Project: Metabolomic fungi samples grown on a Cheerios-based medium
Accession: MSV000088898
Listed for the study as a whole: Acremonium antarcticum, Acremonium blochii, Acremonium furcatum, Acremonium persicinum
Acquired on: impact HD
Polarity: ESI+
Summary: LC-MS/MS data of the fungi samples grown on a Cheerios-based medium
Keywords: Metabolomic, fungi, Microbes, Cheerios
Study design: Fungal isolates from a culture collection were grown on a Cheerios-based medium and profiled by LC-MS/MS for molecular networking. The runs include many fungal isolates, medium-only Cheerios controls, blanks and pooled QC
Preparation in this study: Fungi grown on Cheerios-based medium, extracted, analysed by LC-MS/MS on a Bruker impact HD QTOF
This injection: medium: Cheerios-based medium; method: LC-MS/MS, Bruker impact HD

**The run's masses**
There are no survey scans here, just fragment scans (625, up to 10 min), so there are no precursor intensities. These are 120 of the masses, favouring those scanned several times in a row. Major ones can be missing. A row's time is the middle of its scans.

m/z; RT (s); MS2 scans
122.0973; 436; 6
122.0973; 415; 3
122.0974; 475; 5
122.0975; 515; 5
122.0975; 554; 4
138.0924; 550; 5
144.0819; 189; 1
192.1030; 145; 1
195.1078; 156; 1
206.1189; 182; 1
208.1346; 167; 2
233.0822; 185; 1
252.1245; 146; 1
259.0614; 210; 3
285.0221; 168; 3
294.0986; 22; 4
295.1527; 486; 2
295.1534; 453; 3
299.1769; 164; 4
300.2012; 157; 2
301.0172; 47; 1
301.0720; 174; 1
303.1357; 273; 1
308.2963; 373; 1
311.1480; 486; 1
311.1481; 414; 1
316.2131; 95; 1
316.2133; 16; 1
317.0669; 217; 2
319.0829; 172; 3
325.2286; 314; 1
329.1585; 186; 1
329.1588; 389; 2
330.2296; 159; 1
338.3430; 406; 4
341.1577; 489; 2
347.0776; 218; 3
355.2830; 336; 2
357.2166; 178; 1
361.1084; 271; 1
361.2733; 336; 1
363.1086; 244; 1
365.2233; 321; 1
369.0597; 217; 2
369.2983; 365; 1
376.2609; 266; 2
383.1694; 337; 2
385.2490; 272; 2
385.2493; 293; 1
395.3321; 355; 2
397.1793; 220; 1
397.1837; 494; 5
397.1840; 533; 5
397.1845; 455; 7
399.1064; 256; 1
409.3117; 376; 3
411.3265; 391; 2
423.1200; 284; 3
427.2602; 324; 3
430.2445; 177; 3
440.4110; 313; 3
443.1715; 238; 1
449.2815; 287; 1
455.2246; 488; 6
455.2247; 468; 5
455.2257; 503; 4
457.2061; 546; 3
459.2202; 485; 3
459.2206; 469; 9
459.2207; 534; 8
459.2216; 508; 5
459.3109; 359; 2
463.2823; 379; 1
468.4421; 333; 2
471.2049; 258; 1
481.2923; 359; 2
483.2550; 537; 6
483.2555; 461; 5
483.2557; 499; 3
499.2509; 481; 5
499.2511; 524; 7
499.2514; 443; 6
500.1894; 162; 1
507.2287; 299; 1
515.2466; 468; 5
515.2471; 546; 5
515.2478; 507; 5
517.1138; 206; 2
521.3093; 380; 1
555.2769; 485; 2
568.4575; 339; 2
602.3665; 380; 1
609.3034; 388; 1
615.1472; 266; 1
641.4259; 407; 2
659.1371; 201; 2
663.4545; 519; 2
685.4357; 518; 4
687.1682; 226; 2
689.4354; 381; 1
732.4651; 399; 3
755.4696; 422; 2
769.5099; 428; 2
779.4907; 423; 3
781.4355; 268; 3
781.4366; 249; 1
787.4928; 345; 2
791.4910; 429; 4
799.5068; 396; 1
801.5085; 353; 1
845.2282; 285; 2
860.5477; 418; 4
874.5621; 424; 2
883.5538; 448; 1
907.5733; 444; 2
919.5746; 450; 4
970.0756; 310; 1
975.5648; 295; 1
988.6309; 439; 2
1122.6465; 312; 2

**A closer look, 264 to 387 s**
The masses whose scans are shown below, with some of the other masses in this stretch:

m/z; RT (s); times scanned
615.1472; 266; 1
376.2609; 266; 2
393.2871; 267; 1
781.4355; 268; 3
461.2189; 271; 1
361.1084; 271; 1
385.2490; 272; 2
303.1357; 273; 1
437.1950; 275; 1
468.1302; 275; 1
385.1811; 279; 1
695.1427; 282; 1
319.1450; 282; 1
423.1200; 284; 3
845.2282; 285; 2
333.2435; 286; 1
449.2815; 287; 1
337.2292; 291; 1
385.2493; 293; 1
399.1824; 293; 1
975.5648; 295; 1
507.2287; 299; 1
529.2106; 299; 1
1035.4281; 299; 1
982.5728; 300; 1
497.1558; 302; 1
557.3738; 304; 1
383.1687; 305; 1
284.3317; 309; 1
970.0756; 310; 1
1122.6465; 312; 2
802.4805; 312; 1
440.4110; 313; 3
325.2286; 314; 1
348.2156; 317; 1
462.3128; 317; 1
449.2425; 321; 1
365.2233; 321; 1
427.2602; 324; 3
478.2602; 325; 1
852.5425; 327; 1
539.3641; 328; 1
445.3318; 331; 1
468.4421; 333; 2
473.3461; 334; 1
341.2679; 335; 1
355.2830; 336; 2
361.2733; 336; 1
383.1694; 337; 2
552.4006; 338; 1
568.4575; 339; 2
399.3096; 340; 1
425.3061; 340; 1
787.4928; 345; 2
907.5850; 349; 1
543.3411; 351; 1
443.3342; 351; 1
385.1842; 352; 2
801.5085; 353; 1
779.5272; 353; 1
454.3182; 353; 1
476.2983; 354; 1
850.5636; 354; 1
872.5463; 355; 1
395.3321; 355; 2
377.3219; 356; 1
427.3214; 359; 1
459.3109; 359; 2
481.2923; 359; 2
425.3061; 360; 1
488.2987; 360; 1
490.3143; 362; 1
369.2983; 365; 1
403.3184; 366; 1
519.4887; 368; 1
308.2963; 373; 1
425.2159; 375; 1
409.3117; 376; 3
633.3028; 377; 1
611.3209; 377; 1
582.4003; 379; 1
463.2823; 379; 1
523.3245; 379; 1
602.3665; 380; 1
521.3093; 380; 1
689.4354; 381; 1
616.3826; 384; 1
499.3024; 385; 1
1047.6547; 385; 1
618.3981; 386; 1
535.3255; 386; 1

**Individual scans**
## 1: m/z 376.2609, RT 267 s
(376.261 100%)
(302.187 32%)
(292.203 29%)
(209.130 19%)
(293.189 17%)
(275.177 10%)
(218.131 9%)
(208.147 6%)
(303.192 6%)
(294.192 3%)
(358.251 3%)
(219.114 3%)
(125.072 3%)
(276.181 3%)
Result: Likely CC(C)(C)C(=O)Nc1cc(NC(=O)C(C)(C)C)cc(NC(=O)C(C)(C)C)c1 (C21H33N3O3, [M+H]+).
Peaks:
m/z 125.072 C6H9N2O+
m/z 208.147 C11H18N3O+ (loss of C10H16O2)
m/z 209.130 C11H17N2O2+ (loss of C10H17NO)
m/z 218.131 C12H16N3O+ (loss of C9H18O2)
m/z 219.114 C12H15N2O2+ (loss of C9H19NO)
m/z 275.177 C16H23N2O2+ (loss of C5H11NO)
m/z 292.203 C16H26N3O2+ (loss of C5H8O)
m/z 293.189 C16H25N2O3+ (loss of C5H9N)
m/z 302.187 C17H24N3O2+ (loss of C4H10O)
m/z 358.251 C21H32N3O2+ (loss of H2O)
m/z 376.261 C21H34N3O3+ precursor
Candidates for C21H33N3O3 [M+H]+, with the chance of each:
CC(C)(C)C(=O)Nc1cc(NC(=O)C(C)(C)C)cc(NC(=O)C(C)(C)C)c1: 0.71
other: 0.29

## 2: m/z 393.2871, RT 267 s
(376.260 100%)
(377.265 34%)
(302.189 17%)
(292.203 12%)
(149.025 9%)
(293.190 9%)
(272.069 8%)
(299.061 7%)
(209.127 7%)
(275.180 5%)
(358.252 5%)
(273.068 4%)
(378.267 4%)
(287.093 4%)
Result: Comes out with scan 1, and the two masses fit one molecule, C21H33N3O3, as [M+H]+ there and [M+NH4]+ here. Tentatively CC(C)(C)C(=O)Nc1cc(NC(=O)C(C)(C)C)cc(NC(=O)C(C)(C)C)c1 (C21H33N3O3, [M+NH4]+).
Peaks:
m/z 149.025 C8H5O3+
m/z 275.180 C16H23N2O2+ (loss of C5H14N2O)
m/z 292.203 C16H26N3O2+ (loss of C5H11NO)
m/z 293.190 C16H25N2O3+ (loss of C5H12N2)
m/z 302.189 C19H26O3+•
m/z 358.252 C21H32N3O2+ (loss of H2O + NH3)
m/z 376.260 C21H34N3O3+ (loss of NH3)
Candidates for C21H33N3O3 [M+NH4]+, with the chance of each:
CC(C)(C)C(=O)Nc1cc(NC(=O)C(C)(C)C)cc(NC(=O)C(C)(C)C)c1: 0.64
N-[3,5-bis(2-methylbutanoylamino)phenyl]-2-methylbutanamide, CCC(C)C(=O)Nc1cc(NC(=O)C(C)CC)cc(NC(=O)C(C)CC)c1: 0.05
other: 0.31

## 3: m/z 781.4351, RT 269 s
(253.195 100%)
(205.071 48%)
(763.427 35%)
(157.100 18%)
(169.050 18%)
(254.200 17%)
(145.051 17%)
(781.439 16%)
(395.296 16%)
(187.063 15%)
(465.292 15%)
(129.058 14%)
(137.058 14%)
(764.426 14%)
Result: Ion C41H65O14+, likely [M+H]+ of C41H64O14; structure open. Class: Steroids and steroid derivatives. A better scan would help confirm this.
Peaks:
m/z 145.051 C6H9O4+
m/z 169.050 C8H9O4+
m/z 205.071 C8H13O6+
m/z 253.195 C19H25+
m/z 395.296 C27H39O2+
m/z 465.292 C26H41O7+
m/z 763.427 C41H63O13+ (loss of H2O)
m/z 781.439 C41H65O14+ precursor

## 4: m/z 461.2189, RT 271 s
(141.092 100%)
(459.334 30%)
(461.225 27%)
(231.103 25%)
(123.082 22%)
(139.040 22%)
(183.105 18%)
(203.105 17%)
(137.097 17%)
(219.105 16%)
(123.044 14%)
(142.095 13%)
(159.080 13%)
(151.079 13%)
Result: Tentatively aurovertin b, CCC1OC2(C)C(O)C(C=CC=CC=Cc3oc(=O)cc(OC)c3C)OC1(C)C2OC(C)=O or a related isomer (C25H32O8, [M+H]+).
Peaks:
m/z 123.082 C8H11O+
m/z 137.097 C9H13O+
m/z 139.040 C7H7O3+
m/z 141.092 C8H13O2+
m/z 219.105 C13H15O3+
m/z 231.103 C14H15O3+
m/z 461.225 C25H33O8+ precursor
Candidates for C25H32O8 [M+H]+, with the chance of each:
aurovertin b, CCC1OC2(C)C(O)C(C=CC=CC=Cc3oc(=O)cc(OC)c3C)OC1(C)C2OC(C)=O: 0.43
CCC1OC2OC3C(O)C(C=CC=CC=Cc4oc(=O)cc(OC)c4C)OC3C2(C)C1(C)O: 0.11
other: 0.46

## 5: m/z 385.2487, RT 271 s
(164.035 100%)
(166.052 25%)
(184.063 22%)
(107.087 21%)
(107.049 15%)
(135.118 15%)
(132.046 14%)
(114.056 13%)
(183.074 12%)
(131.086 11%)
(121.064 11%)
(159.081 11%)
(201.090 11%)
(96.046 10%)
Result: Small ions: 135.118 C10H15+, 131.086 C10H11+, 114.056 C5H8NO2+, 107.087 C8H11+, 96.046 C5H6NO+.

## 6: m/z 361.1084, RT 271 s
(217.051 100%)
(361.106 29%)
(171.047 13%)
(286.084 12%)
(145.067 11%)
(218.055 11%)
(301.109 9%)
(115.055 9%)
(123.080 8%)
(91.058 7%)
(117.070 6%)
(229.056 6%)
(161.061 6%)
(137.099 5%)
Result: Ion C22H17O5+, likely [M+H]+ of C22H16O5; structure open.
Peaks:
m/z 115.055 C9H7+
m/z 117.070 C9H9+
m/z 145.067 C10H9O+
m/z 161.061 C10H9O2+
m/z 217.051 C12H9O4+ (loss of C10H8O)
m/z 286.084 C16H14O5+•
m/z 361.106 C22H17O5+ precursor

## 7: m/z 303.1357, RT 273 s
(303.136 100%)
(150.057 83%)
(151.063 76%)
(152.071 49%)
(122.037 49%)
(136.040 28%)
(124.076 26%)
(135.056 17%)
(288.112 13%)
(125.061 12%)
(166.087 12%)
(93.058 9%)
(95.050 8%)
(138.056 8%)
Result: Ion formula C16H19N2O4+; adduct and structure open.
Peaks:
m/z 93.058 C6H7N+•
m/z 95.050 C6H7O+
m/z 122.037 C7H6O2+•
m/z 124.076 C7H10NO+ (loss of C9H9NO3)
m/z 125.061 C7H9O2+ (loss of C9H10N2O2)
m/z 135.056 C7H7N2O+ (loss of C9H12O3)
m/z 136.040 C7H6NO2+ (loss of C9H13NO2)
m/z 138.056 C7H8NO2+ (loss of C9H11NO2)
m/z 150.057 C8H8NO2+ (loss of C8H11NO2)
m/z 151.063 C8H9NO2+•
m/z 152.071 C8H10NO2+ (loss of C8H9NO2)
m/z 166.087 C9H12NO2+ (loss of C7H7NO2)
m/z 288.112 C15H16N2O4+•
m/z 303.136 C16H19N2O4+ precursor

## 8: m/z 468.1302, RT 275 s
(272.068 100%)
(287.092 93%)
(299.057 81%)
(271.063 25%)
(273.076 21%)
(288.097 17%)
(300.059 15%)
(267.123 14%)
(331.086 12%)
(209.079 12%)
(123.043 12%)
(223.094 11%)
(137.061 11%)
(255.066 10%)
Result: No confident match or formula.

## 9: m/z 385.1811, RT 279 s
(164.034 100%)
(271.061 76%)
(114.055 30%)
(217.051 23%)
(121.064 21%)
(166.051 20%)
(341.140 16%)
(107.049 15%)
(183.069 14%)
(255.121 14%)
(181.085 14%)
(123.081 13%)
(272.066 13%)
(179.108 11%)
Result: Unassigned.

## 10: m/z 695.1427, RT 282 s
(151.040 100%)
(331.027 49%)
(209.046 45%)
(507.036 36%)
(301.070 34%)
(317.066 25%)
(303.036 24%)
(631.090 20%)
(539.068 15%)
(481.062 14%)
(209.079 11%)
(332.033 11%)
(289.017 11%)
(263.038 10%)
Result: Ion C34H31O14S+, likely [M+H]+ of C34H30O14S; structure open. Class: Benzene and substituted derivatives.
Peaks:
m/z 151.040 C8H7O3+
m/z 209.046 C10H9O5+
m/z 301.070 C20H13OS+
m/z 539.068 C26H19O11S+ (loss of C8H12O3)

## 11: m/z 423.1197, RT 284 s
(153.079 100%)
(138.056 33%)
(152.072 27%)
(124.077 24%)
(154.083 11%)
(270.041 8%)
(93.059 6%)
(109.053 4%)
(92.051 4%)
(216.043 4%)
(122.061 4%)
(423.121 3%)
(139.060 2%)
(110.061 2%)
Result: Candidate ion formulas, none certain: C22H19N2O7+, score 0.18.

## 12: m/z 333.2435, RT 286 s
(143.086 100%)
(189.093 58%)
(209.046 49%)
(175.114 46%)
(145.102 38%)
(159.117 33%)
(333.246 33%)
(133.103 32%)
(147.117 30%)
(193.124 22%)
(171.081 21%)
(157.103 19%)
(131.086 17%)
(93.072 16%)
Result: Ion formula C21H33O3+; adduct and structure open.
Peaks:
m/z 93.072 C7H9+
m/z 131.086 C10H11+
m/z 133.103 C10H13+
m/z 143.086 C11H11+ (loss of C10H22O3)
m/z 145.102 C11H13+ (loss of C10H20O3)
m/z 157.103 C12H13+ (loss of C9H20O3)
m/z 159.117 C12H15+ (loss of C9H18O3)
m/z 171.081 C12H11O+
m/z 175.114 C12H15O+ (loss of C9H18O2)
m/z 189.093 C12H13O2+ (loss of C9H20O)
m/z 193.124 C12H17O2+ (loss of C9H16O)
m/z 333.246 C21H33O3+ precursor

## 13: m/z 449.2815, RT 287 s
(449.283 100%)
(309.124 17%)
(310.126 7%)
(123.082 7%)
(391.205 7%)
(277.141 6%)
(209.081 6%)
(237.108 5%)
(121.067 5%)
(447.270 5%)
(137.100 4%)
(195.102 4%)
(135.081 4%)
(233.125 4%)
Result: Small ions: 121.067 C8H9O+.

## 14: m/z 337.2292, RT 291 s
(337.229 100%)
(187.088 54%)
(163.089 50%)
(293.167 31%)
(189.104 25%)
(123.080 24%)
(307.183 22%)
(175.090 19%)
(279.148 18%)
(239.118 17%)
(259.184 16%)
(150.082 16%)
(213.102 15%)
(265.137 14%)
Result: Candidate ion formulas, none certain: C22H29N2O+, score 0.76. If right, neutral C22H28N2O, [M+H]+. Under C22H29N2O+: assigned ions: 307.183 C20H23N2O+, 293.167 C19H21N2O+, 265.137 C17H17N2O+, 259.184 C16H23N2O+, 239.118 C15H15N2O+, 213.102 C13H13N2O+, 189.104 C11H13N2O+, 187.088 C11H11N2O+, 163.089 C9H11N2O+. Neutral losses: C6H6 to 259.184.

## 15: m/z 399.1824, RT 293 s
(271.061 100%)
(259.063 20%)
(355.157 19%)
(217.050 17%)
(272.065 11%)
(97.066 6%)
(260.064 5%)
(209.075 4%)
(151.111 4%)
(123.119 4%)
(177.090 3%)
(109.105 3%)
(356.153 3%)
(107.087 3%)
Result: Tentative composition C23H27O6+.
Peaks:
m/z 97.066 C6H9O+
m/z 217.050 C12H9O4+ (loss of C11H18O2)
m/z 259.063 C14H11O5+ (loss of C9H16O)
m/z 271.061 C15H11O5+ (loss of C8H16O)
m/z 355.157 C21H23O5+ (loss of C2H4O)

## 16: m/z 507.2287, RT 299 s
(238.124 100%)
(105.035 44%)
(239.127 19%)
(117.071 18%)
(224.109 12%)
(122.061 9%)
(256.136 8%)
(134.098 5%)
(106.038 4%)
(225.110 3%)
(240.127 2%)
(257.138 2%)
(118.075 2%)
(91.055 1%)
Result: Putatively Asperphenamate (C32H30N2O4, [M+H]+): O=C(NC(COC(=O)C(Cc1ccccc1)NC(=O)c1ccccc1)Cc1ccccc1)c1ccccc1.
Peaks:
m/z 105.035 C7H5O+ benzoyl
m/z 117.071 C9H9+
m/z 122.061 C7H8NO+
m/z 134.098 C9H12N+
m/z 224.109 C15H14NO+
m/z 238.124 C16H16NO+
m/z 256.136 C16H18NO2+

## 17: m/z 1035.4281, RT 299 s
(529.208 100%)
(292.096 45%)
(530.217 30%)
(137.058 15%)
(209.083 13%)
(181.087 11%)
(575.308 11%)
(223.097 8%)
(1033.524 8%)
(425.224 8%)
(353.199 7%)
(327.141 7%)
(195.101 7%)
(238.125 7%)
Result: Appears at about the same time as scan 16, and the two masses fit one molecule, C32H30N2O4, as [M+H]+ there and [2M+Na]+ here. That would make the ion C64H60N4NaO8+.

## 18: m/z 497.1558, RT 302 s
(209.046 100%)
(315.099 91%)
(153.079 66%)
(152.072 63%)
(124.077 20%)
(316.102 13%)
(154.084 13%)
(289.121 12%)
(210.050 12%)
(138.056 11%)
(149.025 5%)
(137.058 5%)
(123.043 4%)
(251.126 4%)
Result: Ion C25H25N2O9+, likely [M+H]+ of C25H24N2O9; structure open. Class: Benzene and substituted derivatives.
Peaks:
m/z 124.077 C7H10NO+
m/z 138.056 C7H8NO2+
m/z 149.025 C8H5O3+
m/z 152.072 C8H10NO2+
m/z 153.079 C8H11NO2+•
m/z 209.046 C10H9O5+
m/z 289.121 C15H17N2O4+
m/z 315.099 C16H15N2O5+ (loss of C9H10O4)

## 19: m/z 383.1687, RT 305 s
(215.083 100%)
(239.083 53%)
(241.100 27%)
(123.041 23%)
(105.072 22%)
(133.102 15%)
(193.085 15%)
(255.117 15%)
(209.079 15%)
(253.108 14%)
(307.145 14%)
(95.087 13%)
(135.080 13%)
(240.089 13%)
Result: Small ions: 133.102 C10H13+, 95.087 C7H11+.

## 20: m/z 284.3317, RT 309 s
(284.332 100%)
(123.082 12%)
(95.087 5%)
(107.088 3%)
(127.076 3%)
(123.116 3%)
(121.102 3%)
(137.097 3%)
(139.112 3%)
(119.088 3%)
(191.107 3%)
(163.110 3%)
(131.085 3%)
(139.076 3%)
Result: No confident match or formula.

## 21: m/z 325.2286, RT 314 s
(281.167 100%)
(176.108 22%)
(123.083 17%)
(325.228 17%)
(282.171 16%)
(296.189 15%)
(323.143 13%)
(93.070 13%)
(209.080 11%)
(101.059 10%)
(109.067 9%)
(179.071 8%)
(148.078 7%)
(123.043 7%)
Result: Tentative composition C21H29N2O+. A better scan would help confirm this.
Peaks:
m/z 93.070 C7H9+
m/z 123.083 C8H11O+
m/z 148.078 C9H10NO+ (loss of C12H19N)
m/z 176.108 C11H14NO+ (loss of C10H15N)
m/z 281.167 C18H21N2O+ (loss of C3H8)
m/z 296.189 C19H24N2O+•
m/z 325.228 C21H29N2O+ precursor

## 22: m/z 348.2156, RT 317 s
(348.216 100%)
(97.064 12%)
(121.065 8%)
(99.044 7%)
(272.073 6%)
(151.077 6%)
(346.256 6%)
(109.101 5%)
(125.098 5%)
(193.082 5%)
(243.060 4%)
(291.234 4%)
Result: Ion C18H31NNaO4+, likely [M+Na]+ of C18H31NO4; structure open. This ion alone may not settle the call.
Peaks:
m/z 97.064 C4H10NaO+
m/z 99.044 C5H7O2+
m/z 109.101 C8H13+
m/z 121.065 C8H9O+
m/z 151.077 C9H11O2+ (loss of C9H20NNaO2)
m/z 348.216 C18H31NNaO4+ precursor

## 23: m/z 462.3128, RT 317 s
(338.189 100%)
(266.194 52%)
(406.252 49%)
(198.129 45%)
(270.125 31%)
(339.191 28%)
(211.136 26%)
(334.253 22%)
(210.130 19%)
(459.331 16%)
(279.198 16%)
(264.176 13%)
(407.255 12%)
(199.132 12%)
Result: Putatively echinulin (C29H39N3O2, [M+H]+): C=CC(C)(C)c1[nH]c2c(CC=C(C)C)cc(CC=C(C)C)cc2c1CC1NC(=O)C(C)NC1=O Stereochemistry is not determined.
Peaks:
m/z 198.129 C14H16N+
m/z 210.130 C15H16N+
m/z 264.176 C19H22N+ (loss of C10H18N2O2)
m/z 266.194 C19H24N+ (loss of C10H16N2O2)
m/z 270.125 C15H16N3O2+ (loss of C14H24)
m/z 338.189 C20H24N3O2+ (loss of C9H16)
m/z 406.252 C25H32N3O2+ (loss of C4H8)

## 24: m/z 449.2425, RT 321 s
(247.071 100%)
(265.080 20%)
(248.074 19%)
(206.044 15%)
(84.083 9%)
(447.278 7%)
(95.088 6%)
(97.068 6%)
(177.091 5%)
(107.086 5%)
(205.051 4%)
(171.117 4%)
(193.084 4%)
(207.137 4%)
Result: Tentative composition C25H34N2NaO4+. This ion alone may not settle the call.
Peaks:
m/z 84.083 C5H10N+
m/z 107.086 C8H11+
m/z 177.091 C9H14NaO2+
m/z 193.084 C9H14NaO3+
m/z 205.051 C11H9O4+
m/z 206.044 C8H9NNaO4+

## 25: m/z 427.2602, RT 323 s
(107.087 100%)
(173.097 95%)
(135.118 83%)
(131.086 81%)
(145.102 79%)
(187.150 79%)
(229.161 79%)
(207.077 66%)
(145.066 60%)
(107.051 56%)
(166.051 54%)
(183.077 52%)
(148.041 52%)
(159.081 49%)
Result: Ion C25H35N2O4+, likely [M+H]+ of C25H34N2O4; structure open.
Peaks:
m/z 107.051 C7H7O+
m/z 107.087 C8H11+
m/z 131.086 C10H11+
m/z 135.118 C10H15+
m/z 145.066 C10H9O+
m/z 145.102 C11H13+
m/z 148.041 C8H6NO2+
m/z 159.081 C11H11O+
m/z 166.051 C8H8NO3+
m/z 173.097 C12H13O+
m/z 183.077 C8H11N2O3+
m/z 187.150 C14H19+
m/z 207.077 C10H11N2O3+
m/z 229.161 C16H21O+ (loss of C9H14N2O3)

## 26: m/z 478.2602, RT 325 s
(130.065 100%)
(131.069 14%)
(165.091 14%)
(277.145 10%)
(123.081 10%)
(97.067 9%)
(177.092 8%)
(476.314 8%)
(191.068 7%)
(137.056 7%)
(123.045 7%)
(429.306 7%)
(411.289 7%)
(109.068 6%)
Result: Tentative composition C29H36NO5+.
Peaks:
m/z 123.081 C8H11O+
m/z 130.065 C9H8N+
m/z 177.092 C11H13O2+
m/z 277.145 C16H21O4+
Candidates for C29H35NO5 [M+H]+, with the chance of each:
1'-O-Acetylpaxilline, CC(=O)OC(C)(C)C1OC2CCC3(C)C(O)(CCC4Cc5c([nH]c6ccccc56)C43C)C2=CC1=O: 0.43
other: 0.57

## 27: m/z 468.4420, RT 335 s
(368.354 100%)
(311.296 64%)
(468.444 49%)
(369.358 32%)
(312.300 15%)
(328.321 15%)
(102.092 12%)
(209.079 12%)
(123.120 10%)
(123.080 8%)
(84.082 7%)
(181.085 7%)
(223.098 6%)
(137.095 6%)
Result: Tentative composition C29H58NO3+. A better scan would help confirm this.
Peaks:
m/z 84.082 C5H10N+
m/z 102.092 C5H12NO+
m/z 123.080 C8H11O+
m/z 311.296 C20H39O2+ (loss of C9H19NO)
m/z 328.321 C20H42NO2+ (loss of C9H16O)
m/z 368.354 C23H46NO2+ (loss of C6H12O)
m/z 468.444 C29H58NO3+ precursor

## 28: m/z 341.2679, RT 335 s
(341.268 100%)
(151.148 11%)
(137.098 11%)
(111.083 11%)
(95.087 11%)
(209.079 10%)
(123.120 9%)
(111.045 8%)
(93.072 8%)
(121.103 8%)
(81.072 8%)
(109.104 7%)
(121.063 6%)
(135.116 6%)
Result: Small ions: 137.098 C9H13O+, 121.103 C9H13+, 95.087 C7H11+, 93.072 C7H9+.

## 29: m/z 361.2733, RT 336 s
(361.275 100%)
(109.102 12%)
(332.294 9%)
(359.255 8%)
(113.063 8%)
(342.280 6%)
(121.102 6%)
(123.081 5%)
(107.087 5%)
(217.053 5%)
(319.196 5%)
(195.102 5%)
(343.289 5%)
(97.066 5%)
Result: Tentative composition C23H37O3+. A better scan would help confirm this.

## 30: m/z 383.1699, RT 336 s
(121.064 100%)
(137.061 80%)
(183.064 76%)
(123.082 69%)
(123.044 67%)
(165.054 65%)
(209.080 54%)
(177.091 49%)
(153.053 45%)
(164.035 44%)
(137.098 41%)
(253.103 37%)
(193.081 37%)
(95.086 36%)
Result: Tentative composition C19H27O8+. A better scan would help confirm this.

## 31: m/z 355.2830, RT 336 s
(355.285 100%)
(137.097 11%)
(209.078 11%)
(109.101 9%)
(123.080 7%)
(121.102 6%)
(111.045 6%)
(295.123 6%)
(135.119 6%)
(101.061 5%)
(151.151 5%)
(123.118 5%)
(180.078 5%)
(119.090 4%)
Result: Tentative composition C21H39O4+. A better scan would help confirm this.
Peaks:
m/z 101.061 C5H9O2+
m/z 109.101 C8H13+
m/z 111.045 C6H7O2+
m/z 121.102 C9H13+
m/z 123.080 C8H11O+
m/z 123.118 C9H15+
m/z 135.119 C10H15+
m/z 137.097 C9H13O+
m/z 355.285 C21H39O4+ precursor

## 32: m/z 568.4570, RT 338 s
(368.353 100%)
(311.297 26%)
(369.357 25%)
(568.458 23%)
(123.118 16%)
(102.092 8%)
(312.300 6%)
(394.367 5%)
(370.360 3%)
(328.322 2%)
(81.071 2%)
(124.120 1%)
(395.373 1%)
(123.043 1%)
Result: Ion C33H62NO6+, likely [M+H]+ of C33H61NO6; structure open.
Peaks:
m/z 102.092 C5H12NO+
m/z 123.118 C9H15+
m/z 311.297 C20H39O2+
m/z 368.353 C23H46NO2+
m/z 568.458 C33H62NO6+ precursor
Candidates for C33H61NO6 [M+H]+, with the chance of each:
CCCCCCCCCCCCCCCCCC(=O)OCCN1C(C)(C)CC(OC(=O)CCC(=O)O)CC1(C)C (in silico): 0.21
other: 0.79

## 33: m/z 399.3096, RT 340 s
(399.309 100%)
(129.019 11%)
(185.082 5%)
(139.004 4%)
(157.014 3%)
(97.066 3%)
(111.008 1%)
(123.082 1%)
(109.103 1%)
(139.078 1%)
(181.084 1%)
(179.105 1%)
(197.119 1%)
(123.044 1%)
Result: Small ions: 139.078 C8H11O2+, 123.082 C8H11O+, 109.103 C8H13+.

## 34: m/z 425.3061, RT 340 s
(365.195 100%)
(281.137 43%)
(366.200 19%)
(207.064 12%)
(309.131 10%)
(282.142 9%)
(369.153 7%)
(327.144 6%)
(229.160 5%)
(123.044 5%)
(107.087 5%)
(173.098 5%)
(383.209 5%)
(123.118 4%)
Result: Tentative composition C28H41O3+. A better scan would help confirm this.

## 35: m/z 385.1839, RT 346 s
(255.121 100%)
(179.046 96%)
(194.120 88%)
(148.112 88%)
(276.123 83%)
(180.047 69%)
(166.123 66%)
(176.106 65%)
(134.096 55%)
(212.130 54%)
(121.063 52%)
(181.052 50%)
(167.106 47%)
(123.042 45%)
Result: No annotation.

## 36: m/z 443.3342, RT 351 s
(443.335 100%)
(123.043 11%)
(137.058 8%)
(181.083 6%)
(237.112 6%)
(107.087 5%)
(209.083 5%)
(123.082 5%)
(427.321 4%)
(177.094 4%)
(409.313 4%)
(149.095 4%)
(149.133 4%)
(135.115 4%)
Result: Small ions: 149.133 C11H17+, 107.087 C8H11+.

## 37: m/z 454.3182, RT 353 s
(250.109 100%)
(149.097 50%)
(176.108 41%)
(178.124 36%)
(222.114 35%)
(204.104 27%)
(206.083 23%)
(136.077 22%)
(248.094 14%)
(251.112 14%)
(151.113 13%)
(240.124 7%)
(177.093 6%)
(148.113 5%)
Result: Tentative composition C25H44NO6+. This ion alone may not settle the call.
Peaks:
m/z 136.077 C8H10NO+
m/z 148.113 C10H14N+
m/z 149.097 C10H13O+
m/z 151.113 C10H15O+
m/z 176.108 C11H14NO+
m/z 177.093 C11H13O2+
m/z 178.124 C11H16NO+
m/z 204.104 C12H14NO2+
m/z 206.083 C11H12NO3+
m/z 222.114 C12H16NO3+
m/z 240.124 C12H18NO4+
m/z 248.094 C13H14NO4+

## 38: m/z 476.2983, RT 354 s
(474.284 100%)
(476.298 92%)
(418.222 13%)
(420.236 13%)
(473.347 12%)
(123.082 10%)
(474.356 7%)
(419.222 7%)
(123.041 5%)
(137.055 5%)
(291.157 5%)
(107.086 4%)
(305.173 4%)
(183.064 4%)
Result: Tentative composition C25H43NNaO6+. A better scan would help confirm this.

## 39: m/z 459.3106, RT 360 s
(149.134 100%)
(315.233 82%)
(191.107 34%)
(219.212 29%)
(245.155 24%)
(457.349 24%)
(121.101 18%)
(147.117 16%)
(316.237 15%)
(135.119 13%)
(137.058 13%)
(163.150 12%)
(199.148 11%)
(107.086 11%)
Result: Ion C28H43O5+, likely [M+H]+ of C28H42O5; structure open.
Peaks:
m/z 107.086 C8H11+
m/z 121.101 C9H13+
m/z 135.119 C10H15+
m/z 147.117 C11H15+
m/z 149.134 C11H17+
m/z 163.150 C12H19+
m/z 191.107 C12H15O2+
m/z 219.212 C16H27+
m/z 245.155 C16H21O2+
m/z 315.233 C21H31O2+ (loss of C7H12O3)
Candidates for C28H42O5 [M+H]+, with the chance of each:
Chaxine B, CC(C)C(C)C=CC(C)C1CCC2C(=CC(=O)OC3(C)CCC(O)CC3=O)C(=O)CCC21C: 0.41
CC(C)C(C)C=CC(C)C1CCC2C(=CC(=O)OC3CCC(C)(O)C(=O)C3)C(=O)CCC21C: 0.16
other: 0.43

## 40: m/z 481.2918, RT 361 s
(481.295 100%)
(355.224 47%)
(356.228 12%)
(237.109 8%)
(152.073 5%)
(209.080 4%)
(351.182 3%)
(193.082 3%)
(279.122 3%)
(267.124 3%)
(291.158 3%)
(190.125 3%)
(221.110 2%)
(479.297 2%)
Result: Appears at about the same time as scan 39, and the two masses fit one molecule, C28H42O5, as [M+H]+ there and [M+Na]+ here. The ion is then C28H42NaO5+.

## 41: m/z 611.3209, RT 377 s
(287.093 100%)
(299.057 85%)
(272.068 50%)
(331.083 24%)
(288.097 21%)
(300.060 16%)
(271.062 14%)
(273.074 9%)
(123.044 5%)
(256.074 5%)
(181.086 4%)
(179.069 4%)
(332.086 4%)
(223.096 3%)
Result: Candidate ion formulas, none certain: C33H48NaO9+, score 0.13.

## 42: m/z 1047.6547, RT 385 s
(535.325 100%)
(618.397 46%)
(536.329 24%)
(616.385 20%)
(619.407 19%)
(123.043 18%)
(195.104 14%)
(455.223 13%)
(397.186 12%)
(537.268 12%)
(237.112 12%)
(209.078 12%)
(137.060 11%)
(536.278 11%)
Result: Tentative composition C56H96NaO16+. This ion alone may not settle the call.
Peaks:
m/z 195.104 C11H15O3+
m/z 237.112 C11H18NaO4+

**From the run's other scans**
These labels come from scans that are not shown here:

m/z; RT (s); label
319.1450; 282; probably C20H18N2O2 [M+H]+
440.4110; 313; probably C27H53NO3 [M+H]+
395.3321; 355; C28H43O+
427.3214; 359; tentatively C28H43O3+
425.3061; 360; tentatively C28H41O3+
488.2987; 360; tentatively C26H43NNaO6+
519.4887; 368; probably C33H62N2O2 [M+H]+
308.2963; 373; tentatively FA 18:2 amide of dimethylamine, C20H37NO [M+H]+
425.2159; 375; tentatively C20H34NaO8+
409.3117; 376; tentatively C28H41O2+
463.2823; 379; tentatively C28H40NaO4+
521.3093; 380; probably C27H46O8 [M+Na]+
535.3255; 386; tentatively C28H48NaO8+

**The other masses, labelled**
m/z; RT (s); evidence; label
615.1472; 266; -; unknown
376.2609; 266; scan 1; likely CC(C)(C)C(=O)Nc1cc(NC(=O)C(C)(C)C)cc(NC(=O)C(C)(C)C)c1, C21H33N3O3 [M+H]+, usually a lab contaminant
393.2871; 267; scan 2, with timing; probably [M+NH4]+ of the molecule that gives 376.2609 (C21H33N3O3), usually a lab contaminant
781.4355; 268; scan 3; probably C41H64O14 [M+H]+
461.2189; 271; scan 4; tentatively aurovertin b or an isomer, C25H32O8 [M+H]+
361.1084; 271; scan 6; probably C22H16O5 [M+H]+
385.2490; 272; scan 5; unknown
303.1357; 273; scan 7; C16H19N2O4+
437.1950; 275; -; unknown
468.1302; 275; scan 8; unknown
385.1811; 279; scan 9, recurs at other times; unknown (perhaps background, or a peak's tail)
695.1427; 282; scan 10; probably C34H30O14S [M+H]+
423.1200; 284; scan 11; unknown
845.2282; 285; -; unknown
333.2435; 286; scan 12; C21H33O3+
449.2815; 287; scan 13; unknown
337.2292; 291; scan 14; unknown
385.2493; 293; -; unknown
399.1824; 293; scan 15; tentatively C23H27O6+
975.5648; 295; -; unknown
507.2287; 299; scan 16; putatively Asperphenamate, C32H30N2O4 [M+H]+
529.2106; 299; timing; probably [M+Na]+ of the molecule that gives 507.2287 (putatively Asperphenamate)
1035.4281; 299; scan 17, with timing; probably [2M+Na]+ of the molecule that gives 507.2287 (putatively Asperphenamate)
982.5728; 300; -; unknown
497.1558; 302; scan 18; probably C25H24N2O9 [M+H]+
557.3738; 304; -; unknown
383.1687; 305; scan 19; unknown
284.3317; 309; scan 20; unknown
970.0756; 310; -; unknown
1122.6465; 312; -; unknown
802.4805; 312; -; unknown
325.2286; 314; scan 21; tentatively C21H29N2O+
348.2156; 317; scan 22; probably C18H31NO4 [M+Na]+
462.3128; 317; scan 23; putatively echinulin, C29H39N3O2 [M+H]+
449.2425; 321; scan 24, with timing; probably [M+Na]+ of the molecule that gives 427.2602 (C25H34N2O4)
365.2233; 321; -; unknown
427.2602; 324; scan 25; probably C25H34N2O4 [M+H]+
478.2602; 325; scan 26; tentatively C29H36NO5+
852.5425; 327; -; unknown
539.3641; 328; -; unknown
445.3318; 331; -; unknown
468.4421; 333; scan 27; tentatively C29H58NO3+
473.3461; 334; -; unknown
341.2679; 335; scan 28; unknown
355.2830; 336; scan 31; tentatively C21H39O4+
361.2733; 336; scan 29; tentatively C23H37O3+
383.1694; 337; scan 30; tentatively C19H27O8+
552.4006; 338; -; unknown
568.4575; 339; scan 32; probably C33H61NO6 [M+H]+
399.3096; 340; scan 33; unknown
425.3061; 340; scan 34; tentatively C28H41O3+
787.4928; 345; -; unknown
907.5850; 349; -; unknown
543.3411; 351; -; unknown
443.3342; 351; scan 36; unknown
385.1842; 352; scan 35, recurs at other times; unknown (perhaps background, or a peak's tail)
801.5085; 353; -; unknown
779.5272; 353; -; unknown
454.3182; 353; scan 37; tentatively C25H44NO6+
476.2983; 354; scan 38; tentatively C25H43NNaO6+
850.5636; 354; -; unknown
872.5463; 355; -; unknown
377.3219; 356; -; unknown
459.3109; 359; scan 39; probably C28H42O5 [M+H]+
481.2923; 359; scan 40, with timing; probably [M+Na]+ of the molecule that gives 459.3109 (C28H42O5)
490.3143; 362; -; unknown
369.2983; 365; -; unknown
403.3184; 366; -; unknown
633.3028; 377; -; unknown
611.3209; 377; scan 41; unknown
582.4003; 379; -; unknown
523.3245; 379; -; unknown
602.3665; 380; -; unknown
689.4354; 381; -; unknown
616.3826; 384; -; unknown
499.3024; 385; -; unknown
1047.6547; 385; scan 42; tentatively C56H96NaO16+
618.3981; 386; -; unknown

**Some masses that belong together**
- At 266 s, 2 masses probably come from one molecule, likely CC(C)(C)C(=O)Nc1cc(NC(=O)C(C)(C)C)cc(NC(=O)C(C)(C)C)c1 (C21H33N3O3), usually a lab contaminant: 376.2609 [M+H]+ and 393.2871 [M+NH4]+.
- At 299 s, 3 masses probably come from one molecule, putatively Asperphenamate (C32H30N2O4): 507.2287 [M+H]+, 529.2106 [M+Na]+ and 1035.4281 [2M+Na]+.
- At 324 s, 2 masses probably come from one molecule, C25H34N2O4: 427.2602 [M+H]+ and 449.2425 [M+Na]+.
- At 359 s, 2 masses probably come from one molecule, C28H42O5: 459.3109 [M+H]+ and 481.2923 [M+Na]+.